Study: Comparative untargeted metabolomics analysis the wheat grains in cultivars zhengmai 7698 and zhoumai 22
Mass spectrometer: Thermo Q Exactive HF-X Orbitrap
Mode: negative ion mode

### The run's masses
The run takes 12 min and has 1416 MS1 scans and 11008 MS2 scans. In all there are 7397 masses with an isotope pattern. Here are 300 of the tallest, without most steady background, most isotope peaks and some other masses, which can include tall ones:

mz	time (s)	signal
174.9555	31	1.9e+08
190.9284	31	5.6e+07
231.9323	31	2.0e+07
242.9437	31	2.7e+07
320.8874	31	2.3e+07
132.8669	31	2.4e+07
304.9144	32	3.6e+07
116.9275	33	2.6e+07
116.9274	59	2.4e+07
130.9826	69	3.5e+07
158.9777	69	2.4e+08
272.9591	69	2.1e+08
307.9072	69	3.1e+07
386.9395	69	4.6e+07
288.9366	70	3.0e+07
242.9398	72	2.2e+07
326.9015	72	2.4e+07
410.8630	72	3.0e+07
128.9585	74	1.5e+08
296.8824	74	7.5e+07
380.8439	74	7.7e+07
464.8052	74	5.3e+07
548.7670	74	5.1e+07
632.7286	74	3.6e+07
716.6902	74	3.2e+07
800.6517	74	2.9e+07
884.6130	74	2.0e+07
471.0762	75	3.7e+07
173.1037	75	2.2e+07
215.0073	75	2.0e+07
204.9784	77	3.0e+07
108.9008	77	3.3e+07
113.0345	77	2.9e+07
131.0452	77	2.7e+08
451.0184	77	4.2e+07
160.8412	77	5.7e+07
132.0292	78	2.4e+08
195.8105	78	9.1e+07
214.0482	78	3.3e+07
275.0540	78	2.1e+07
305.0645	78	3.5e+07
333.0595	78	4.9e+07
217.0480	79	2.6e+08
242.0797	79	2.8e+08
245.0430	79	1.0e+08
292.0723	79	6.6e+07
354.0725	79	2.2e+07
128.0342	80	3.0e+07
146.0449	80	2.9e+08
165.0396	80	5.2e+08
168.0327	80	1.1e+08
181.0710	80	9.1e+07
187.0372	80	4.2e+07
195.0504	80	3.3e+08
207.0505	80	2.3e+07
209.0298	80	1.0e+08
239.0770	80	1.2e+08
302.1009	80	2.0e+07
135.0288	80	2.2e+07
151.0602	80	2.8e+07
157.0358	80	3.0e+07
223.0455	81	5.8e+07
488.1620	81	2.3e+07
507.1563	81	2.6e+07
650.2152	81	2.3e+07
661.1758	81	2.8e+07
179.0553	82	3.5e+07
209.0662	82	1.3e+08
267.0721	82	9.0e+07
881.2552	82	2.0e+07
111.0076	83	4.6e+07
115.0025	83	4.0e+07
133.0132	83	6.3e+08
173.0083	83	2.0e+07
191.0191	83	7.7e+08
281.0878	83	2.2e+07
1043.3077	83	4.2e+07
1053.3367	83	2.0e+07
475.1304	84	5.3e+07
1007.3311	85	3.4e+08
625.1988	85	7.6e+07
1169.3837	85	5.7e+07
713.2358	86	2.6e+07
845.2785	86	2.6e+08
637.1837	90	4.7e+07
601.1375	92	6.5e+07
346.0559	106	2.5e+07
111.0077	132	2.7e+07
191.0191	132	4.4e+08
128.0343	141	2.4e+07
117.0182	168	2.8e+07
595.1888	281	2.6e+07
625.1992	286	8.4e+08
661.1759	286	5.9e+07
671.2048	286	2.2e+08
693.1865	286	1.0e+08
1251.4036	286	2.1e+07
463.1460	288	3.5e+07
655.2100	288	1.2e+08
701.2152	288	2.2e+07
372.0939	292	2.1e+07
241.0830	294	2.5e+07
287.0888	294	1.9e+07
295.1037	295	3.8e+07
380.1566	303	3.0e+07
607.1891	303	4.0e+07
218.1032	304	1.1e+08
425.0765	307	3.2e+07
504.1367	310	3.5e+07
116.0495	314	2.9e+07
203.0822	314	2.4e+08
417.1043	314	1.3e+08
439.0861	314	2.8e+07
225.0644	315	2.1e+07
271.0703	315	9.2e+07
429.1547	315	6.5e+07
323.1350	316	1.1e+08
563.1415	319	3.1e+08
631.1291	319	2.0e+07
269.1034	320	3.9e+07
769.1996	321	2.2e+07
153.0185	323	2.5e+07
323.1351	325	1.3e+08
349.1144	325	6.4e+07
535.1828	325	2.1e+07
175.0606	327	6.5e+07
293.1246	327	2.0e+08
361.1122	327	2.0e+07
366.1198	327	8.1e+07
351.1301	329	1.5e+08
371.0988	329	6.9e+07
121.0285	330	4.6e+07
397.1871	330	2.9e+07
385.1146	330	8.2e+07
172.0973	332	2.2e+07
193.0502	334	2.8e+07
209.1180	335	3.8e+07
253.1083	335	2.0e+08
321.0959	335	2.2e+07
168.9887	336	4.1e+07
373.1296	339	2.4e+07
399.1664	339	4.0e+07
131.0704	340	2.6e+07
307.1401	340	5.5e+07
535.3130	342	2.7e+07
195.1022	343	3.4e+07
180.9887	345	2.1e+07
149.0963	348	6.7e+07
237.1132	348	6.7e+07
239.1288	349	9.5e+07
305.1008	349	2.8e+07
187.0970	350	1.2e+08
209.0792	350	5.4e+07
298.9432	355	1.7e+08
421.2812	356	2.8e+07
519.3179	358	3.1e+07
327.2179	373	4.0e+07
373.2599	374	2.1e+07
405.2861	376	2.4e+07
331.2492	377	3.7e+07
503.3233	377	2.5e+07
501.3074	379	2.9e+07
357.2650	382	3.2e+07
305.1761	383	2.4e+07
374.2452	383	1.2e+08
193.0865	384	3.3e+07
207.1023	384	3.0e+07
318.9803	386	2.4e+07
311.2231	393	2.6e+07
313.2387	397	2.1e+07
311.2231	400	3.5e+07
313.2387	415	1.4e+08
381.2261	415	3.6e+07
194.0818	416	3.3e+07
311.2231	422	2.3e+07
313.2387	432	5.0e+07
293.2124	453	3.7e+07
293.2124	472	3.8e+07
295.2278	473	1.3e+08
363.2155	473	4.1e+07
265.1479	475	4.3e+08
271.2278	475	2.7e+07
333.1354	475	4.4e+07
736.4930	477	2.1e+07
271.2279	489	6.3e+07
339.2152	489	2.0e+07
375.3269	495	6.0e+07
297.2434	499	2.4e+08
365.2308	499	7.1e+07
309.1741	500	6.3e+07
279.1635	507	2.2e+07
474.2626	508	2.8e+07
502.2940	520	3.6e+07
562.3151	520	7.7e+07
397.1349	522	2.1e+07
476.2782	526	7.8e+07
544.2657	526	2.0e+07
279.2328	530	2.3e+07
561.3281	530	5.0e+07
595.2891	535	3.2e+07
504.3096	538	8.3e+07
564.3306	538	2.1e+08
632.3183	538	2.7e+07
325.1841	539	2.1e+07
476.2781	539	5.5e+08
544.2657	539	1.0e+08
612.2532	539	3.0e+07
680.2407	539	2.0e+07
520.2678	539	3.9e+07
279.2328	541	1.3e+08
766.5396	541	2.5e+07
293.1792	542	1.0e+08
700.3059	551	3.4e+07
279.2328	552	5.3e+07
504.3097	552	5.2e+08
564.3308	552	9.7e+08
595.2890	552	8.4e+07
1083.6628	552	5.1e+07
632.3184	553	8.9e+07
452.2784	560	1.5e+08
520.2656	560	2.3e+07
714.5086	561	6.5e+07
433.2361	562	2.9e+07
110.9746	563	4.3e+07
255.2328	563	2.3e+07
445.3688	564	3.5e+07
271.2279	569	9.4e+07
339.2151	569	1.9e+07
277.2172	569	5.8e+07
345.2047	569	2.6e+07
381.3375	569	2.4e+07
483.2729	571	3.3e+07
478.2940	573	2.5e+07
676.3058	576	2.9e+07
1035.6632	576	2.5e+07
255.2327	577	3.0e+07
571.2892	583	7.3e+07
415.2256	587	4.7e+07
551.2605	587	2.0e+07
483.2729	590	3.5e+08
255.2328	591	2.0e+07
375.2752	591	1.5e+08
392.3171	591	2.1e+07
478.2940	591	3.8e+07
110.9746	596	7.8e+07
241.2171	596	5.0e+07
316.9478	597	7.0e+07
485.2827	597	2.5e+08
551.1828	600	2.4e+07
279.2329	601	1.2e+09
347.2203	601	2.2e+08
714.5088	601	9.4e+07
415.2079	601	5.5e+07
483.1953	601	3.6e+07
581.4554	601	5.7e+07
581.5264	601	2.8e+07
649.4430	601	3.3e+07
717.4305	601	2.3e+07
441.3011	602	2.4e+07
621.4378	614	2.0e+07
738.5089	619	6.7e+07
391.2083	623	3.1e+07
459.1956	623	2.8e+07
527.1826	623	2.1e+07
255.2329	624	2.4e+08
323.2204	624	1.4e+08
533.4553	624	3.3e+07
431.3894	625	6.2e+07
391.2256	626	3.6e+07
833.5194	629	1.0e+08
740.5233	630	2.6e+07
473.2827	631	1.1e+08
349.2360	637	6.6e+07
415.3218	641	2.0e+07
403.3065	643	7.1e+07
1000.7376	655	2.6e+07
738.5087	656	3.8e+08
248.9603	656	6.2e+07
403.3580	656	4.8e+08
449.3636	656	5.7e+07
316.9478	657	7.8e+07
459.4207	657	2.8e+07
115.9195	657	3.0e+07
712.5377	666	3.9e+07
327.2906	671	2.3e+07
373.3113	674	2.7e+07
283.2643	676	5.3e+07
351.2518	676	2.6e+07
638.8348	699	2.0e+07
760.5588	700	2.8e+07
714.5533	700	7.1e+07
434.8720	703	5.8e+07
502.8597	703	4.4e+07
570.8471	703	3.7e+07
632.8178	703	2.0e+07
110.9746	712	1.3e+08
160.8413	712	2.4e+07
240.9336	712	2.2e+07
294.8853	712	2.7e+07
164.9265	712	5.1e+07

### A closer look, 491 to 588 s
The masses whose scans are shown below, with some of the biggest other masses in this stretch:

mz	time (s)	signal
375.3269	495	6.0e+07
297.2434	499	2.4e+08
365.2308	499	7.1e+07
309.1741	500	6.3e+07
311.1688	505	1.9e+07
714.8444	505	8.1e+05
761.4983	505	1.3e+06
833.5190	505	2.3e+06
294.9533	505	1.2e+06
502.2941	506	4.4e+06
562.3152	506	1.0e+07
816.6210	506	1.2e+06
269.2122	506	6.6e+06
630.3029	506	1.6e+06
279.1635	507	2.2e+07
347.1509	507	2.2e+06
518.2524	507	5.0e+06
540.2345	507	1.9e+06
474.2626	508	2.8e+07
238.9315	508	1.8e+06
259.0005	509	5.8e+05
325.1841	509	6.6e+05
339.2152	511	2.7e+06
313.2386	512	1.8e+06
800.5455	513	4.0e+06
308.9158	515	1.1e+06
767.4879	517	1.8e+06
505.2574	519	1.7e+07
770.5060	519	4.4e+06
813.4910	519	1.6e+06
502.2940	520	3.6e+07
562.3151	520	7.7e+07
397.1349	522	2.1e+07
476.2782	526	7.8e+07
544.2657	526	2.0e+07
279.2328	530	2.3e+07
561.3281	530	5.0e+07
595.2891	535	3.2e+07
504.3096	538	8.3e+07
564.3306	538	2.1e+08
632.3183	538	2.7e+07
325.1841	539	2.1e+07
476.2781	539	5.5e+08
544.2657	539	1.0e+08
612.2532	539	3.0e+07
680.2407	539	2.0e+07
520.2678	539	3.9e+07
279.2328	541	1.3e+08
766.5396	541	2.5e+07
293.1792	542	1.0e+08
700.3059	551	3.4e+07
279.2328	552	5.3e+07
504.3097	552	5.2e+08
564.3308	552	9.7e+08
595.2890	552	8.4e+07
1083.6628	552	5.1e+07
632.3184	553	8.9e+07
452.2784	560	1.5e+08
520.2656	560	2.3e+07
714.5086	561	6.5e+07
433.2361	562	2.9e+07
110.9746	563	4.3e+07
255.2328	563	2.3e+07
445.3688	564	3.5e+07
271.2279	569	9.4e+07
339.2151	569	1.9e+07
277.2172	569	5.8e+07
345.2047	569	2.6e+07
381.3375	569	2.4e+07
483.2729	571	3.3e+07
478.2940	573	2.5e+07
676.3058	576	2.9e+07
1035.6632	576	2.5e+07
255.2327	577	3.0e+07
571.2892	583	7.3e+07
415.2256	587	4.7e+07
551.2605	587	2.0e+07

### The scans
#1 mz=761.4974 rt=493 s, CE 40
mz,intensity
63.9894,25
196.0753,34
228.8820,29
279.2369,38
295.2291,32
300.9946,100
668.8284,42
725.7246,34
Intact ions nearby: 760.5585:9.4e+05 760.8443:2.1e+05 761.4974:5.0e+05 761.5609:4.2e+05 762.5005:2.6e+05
Ion formula probably C40H74O11P-. The spectrum may be mixed.

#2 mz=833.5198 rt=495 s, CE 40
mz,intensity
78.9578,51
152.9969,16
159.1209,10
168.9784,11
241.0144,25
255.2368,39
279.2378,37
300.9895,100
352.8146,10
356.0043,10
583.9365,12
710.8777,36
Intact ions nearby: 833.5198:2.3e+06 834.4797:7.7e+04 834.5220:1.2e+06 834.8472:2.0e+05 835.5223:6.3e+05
Likely formula C43H79O13P ([M-H]-, ion C43H78O13P-).

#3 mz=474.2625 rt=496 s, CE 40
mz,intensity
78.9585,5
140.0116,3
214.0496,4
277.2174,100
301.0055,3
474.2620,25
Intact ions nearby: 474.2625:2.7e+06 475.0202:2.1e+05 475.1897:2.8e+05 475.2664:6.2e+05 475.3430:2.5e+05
Composition C23H41NO7P-; not identified further. This scan alone may not settle the call.

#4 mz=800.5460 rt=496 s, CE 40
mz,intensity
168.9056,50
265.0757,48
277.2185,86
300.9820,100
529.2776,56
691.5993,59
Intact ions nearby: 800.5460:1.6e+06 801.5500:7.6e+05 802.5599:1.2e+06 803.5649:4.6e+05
Ion formula probably C43H79NO10P-.

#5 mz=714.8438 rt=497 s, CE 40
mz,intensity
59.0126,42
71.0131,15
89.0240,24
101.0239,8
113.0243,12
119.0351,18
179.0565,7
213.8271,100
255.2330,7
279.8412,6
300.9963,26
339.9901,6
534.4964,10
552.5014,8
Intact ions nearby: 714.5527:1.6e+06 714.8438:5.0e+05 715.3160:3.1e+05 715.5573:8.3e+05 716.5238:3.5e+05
No formula scored well. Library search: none. The spectrum may be mixed.

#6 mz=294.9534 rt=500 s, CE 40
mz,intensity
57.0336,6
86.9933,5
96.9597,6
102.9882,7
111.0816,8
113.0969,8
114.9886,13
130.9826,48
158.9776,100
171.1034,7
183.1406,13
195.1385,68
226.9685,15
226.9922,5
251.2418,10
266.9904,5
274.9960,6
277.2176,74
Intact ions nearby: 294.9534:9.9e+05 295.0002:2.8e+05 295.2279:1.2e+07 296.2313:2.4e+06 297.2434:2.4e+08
Reads as inorganic or metal-containing ion. This scan alone may not settle the call. Estimated probability 0.78. The spectrum may be mixed.

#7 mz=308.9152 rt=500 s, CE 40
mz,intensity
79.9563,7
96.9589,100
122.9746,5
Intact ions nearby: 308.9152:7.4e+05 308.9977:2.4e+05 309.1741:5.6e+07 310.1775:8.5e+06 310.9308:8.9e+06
Reads as inorganic or metal-containing ion. Estimated probability 0.80. The spectrum may be mixed.

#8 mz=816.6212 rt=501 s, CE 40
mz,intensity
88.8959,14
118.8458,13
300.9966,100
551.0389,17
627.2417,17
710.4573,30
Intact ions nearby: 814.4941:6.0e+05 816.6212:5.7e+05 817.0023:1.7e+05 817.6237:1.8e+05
Ion formula probably C45H86NO11-.

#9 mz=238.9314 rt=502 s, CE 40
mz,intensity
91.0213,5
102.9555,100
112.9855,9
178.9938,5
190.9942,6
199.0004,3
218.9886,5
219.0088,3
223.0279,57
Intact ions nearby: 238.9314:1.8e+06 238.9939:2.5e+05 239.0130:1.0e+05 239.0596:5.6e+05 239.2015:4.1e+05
Reads as salt cluster ion (C3H3O6ClNa3-). Estimated probability 0.93.

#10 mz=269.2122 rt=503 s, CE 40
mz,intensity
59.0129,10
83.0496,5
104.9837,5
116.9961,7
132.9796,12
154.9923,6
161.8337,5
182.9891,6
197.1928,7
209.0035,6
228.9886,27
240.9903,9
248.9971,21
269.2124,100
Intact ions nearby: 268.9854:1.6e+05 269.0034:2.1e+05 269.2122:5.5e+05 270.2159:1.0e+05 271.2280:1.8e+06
No formula scored well. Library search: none.

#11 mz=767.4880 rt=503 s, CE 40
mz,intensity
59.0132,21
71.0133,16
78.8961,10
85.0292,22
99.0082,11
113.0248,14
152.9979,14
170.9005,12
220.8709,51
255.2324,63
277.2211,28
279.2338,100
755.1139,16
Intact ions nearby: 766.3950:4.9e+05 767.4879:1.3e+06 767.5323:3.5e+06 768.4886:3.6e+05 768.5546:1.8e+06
Ion formula probably C42H72O10P-. This scan alone may not settle the call. The spectrum may be mixed.

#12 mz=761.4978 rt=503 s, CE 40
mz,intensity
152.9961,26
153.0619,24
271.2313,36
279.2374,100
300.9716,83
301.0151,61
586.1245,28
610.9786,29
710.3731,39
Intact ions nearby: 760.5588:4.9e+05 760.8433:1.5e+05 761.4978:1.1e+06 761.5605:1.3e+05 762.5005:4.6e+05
Ion formula probably C40H74O11P-. Much of the strong signal is not assigned to this ion.

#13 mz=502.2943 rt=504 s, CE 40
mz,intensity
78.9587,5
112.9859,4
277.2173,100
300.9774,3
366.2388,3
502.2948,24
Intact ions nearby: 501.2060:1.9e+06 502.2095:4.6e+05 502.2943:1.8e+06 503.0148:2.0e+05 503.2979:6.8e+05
Composition C25H45NO7P-; not identified further.

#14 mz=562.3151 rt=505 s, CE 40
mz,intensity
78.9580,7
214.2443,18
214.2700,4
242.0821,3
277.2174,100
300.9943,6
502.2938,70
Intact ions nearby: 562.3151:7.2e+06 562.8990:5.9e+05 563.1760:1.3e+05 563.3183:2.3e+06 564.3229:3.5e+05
Ion formula probably C27H49NO9P-. This scan alone may not settle the call.

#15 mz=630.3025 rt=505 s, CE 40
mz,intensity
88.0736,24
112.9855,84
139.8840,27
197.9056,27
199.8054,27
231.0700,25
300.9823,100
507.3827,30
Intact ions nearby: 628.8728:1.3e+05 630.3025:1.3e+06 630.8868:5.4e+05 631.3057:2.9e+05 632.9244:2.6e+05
Ion formula probably C28H50NNaO11P-. Another ion of the same compound would help confirm this.

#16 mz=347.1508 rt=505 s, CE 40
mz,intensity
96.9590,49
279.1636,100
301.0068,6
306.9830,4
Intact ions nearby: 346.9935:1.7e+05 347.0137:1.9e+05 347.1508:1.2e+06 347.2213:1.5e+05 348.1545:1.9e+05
Ion formula probably C14H28NaO6S-. Another ion of the same compound would help confirm this.

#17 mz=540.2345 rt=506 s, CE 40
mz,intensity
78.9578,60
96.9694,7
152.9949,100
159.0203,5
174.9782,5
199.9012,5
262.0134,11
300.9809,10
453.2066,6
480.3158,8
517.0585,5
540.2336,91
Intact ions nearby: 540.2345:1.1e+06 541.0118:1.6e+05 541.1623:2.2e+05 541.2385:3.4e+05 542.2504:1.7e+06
Probably LPS 18:3, C24H42NO9P, as [M+Na-2H]-. Another ion of the same compound would help confirm this. Estimated probability 0.89.
Fragment ions: 540.2336: C24H40NNaO9P- (precursor); 174.9782: C5H4O5P-; 96.9694: H2O4P-; 78.9578: O3P-

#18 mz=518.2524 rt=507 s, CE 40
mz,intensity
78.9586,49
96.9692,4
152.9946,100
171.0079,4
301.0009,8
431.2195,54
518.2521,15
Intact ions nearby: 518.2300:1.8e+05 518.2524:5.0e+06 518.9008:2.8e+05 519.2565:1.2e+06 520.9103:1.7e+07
Comes out with scan 17, and together they fit one molecule, C24H42NO9P, as [M+Na-2H]- there and [M-H]- here. Lipid LPS 18:3 (C24H42NO9P, [M-H]-); chains and positions are not fixed. Estimated probability 0.93.
Fragment ions: 518.2521: C24H41NO9P- (precursor); 152.9946: C3H6O5P-; 96.9692: H2O4P-; 78.9586: O3P-

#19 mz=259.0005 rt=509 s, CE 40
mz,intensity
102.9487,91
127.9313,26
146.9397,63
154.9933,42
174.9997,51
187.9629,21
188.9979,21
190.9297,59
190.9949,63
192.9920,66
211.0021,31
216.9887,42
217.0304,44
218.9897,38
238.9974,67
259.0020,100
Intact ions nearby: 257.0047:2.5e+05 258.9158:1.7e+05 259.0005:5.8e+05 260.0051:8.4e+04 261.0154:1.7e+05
Reads as copper adduct ion (CuC6H11N3O3Na-). Estimated probability 0.67.

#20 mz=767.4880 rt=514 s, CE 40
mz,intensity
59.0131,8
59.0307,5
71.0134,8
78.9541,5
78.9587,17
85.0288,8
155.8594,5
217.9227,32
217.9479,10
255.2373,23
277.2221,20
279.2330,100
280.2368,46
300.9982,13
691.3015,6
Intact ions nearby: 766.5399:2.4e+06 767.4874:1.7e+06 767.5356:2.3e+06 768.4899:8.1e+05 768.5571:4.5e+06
Ion formula probably C40H73NaO10P-. Another ion of the same compound would help confirm this. The spectrum may be mixed.

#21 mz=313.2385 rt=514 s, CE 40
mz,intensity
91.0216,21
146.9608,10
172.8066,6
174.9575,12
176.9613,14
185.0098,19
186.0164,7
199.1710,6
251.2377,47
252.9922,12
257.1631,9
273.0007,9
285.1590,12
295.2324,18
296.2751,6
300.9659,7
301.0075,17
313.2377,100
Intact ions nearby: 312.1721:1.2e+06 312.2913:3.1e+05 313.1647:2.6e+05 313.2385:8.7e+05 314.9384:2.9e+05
Ion formula probably C18H33O4-. The spectrum may be mixed.

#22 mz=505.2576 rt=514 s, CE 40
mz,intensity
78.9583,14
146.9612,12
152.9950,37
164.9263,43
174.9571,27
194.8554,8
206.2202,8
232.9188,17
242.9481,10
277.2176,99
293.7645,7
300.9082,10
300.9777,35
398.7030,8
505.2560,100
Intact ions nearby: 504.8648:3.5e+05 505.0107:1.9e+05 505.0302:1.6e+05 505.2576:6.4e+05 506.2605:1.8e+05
Composition C24H42O9P-; not identified further. The spectrum may be mixed.

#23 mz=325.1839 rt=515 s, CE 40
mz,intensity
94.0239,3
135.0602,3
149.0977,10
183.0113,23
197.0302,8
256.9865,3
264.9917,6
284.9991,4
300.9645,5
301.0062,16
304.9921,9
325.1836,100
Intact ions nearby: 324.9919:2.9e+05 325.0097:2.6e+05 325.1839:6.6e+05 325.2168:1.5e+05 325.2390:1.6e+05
[M-H]- of C18H30O3S; a weak lead is Dodecylbenzenesulfonic acid, CCCCCCCCCCCCc1ccc(S(=O)(=O)O)cc1 or something close to it. The spectrum may be mixed.

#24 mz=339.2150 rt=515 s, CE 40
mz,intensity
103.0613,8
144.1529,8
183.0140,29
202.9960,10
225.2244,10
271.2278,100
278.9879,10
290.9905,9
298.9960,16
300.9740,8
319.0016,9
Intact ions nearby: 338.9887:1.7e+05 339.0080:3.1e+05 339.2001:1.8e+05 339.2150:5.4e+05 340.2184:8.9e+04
Ion formula probably C17H32NaO5-. Another ion of the same compound would help confirm this. The spectrum may be mixed.

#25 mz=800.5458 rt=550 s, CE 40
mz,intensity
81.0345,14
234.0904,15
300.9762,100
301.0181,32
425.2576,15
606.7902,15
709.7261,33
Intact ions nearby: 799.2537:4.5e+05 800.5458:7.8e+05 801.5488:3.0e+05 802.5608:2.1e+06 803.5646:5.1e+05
Ion formula probably C43H79NO10P-.

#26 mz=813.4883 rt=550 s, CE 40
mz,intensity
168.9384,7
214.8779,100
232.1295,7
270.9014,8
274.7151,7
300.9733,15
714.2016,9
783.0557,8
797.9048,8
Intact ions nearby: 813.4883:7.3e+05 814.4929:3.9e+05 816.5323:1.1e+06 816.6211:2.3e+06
Ion formula probably C43H74O12P-. Another ion of the same compound would help confirm this. Much of the strong signal is not assigned to this ion.

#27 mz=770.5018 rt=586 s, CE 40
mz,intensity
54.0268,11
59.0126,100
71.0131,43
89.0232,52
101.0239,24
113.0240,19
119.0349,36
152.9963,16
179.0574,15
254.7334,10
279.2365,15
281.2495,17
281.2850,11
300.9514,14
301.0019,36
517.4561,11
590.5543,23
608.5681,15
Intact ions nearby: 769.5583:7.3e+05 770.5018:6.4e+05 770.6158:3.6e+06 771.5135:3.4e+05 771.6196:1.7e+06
No formula scored well. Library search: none. The spectrum may be mixed.

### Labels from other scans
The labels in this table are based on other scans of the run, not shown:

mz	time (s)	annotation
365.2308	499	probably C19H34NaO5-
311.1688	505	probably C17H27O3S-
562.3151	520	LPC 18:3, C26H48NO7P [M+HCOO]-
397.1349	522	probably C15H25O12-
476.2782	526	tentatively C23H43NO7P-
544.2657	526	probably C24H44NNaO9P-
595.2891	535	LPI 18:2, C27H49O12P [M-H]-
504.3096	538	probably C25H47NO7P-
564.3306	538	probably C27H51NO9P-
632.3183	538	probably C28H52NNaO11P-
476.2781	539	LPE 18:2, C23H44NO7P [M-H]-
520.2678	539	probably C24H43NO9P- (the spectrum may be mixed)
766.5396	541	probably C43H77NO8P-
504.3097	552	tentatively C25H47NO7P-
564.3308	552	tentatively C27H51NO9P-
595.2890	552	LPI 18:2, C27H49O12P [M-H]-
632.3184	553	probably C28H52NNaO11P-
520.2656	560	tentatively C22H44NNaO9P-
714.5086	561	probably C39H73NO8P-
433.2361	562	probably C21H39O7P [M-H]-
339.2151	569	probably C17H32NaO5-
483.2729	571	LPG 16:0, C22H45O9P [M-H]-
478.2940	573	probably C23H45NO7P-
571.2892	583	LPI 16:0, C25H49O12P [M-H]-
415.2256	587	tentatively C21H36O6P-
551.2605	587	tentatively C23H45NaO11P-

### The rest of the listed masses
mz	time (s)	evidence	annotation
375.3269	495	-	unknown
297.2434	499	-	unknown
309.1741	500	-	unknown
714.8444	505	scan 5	unknown
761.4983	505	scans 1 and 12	tentatively C40H74O11P- (the spectrum may be mixed)
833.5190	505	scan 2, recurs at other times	probably C43H79O13P [M-H]- (perhaps background, or a peak's tail)
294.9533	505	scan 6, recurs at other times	probably an inorganic or metal-containing ion (perhaps background, or a peak's tail)
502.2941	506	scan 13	probably C25H45NO7P-
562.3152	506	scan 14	tentatively C27H49NO9P-
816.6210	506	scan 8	tentatively C45H86NO11-
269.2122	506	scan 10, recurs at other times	unknown (perhaps background, or a peak's tail)
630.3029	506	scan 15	tentatively C28H50NNaO11P-
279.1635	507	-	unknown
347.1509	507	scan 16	tentatively C14H28NaO6S-
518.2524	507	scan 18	LPS 18:3, C24H42NO9P [M-H]-
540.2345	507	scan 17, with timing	probably [M+Na-2H]- of the molecule that gives 518.2524 (LPS 18:3)
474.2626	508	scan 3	probably C23H41NO7P-
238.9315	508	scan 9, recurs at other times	probably a salt cluster ion (perhaps background, or a peak's tail)
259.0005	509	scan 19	probably a copper adduct ion
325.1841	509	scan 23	tentatively Dodecylbenzenesulfonic acid or an isomer, C18H30O3S [M-H]- (the spectrum may be mixed), usually a lab contaminant
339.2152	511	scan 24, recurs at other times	tentatively C17H32NaO5- (the spectrum may be mixed) (perhaps background, or a peak's tail)
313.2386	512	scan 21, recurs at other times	tentatively C18H33O4- (the spectrum may be mixed) (perhaps background, or a peak's tail)
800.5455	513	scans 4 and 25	tentatively C43H79NO10P-
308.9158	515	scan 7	probably an inorganic or metal-containing ion
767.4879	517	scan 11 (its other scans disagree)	tentatively C42H72O10P- (the spectrum may be mixed)
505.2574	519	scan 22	probably C24H42O9P- (the spectrum may be mixed)
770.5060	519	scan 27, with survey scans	probably an isotope peak of 769.5026
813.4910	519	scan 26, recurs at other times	tentatively C43H74O12P- (the spectrum may be mixed) (perhaps background, or a peak's tail)
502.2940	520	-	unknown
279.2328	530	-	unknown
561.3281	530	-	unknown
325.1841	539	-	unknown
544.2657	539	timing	probably [M-H+HCOONa]- of the molecule that gives 476.2781 (LPE 18:2)
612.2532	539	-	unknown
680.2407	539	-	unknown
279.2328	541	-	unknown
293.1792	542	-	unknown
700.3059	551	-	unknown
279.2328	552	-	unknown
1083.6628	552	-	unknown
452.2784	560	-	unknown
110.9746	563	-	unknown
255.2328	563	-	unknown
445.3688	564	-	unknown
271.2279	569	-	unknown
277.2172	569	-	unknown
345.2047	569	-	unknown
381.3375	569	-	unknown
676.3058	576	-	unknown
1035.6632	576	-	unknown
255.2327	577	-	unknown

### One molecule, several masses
- At 507 s, 2 masses probably come from one molecule, LPS 18:3 (C24H42NO9P): 518.2524 [M-H]- and 540.2345 [M+Na-2H]-.
- At 539 s, 2 masses probably come from one molecule, LPE 18:2 (C23H44NO7P): 476.2781 [M-H]- and 544.2657 [M-H+HCOONa]-.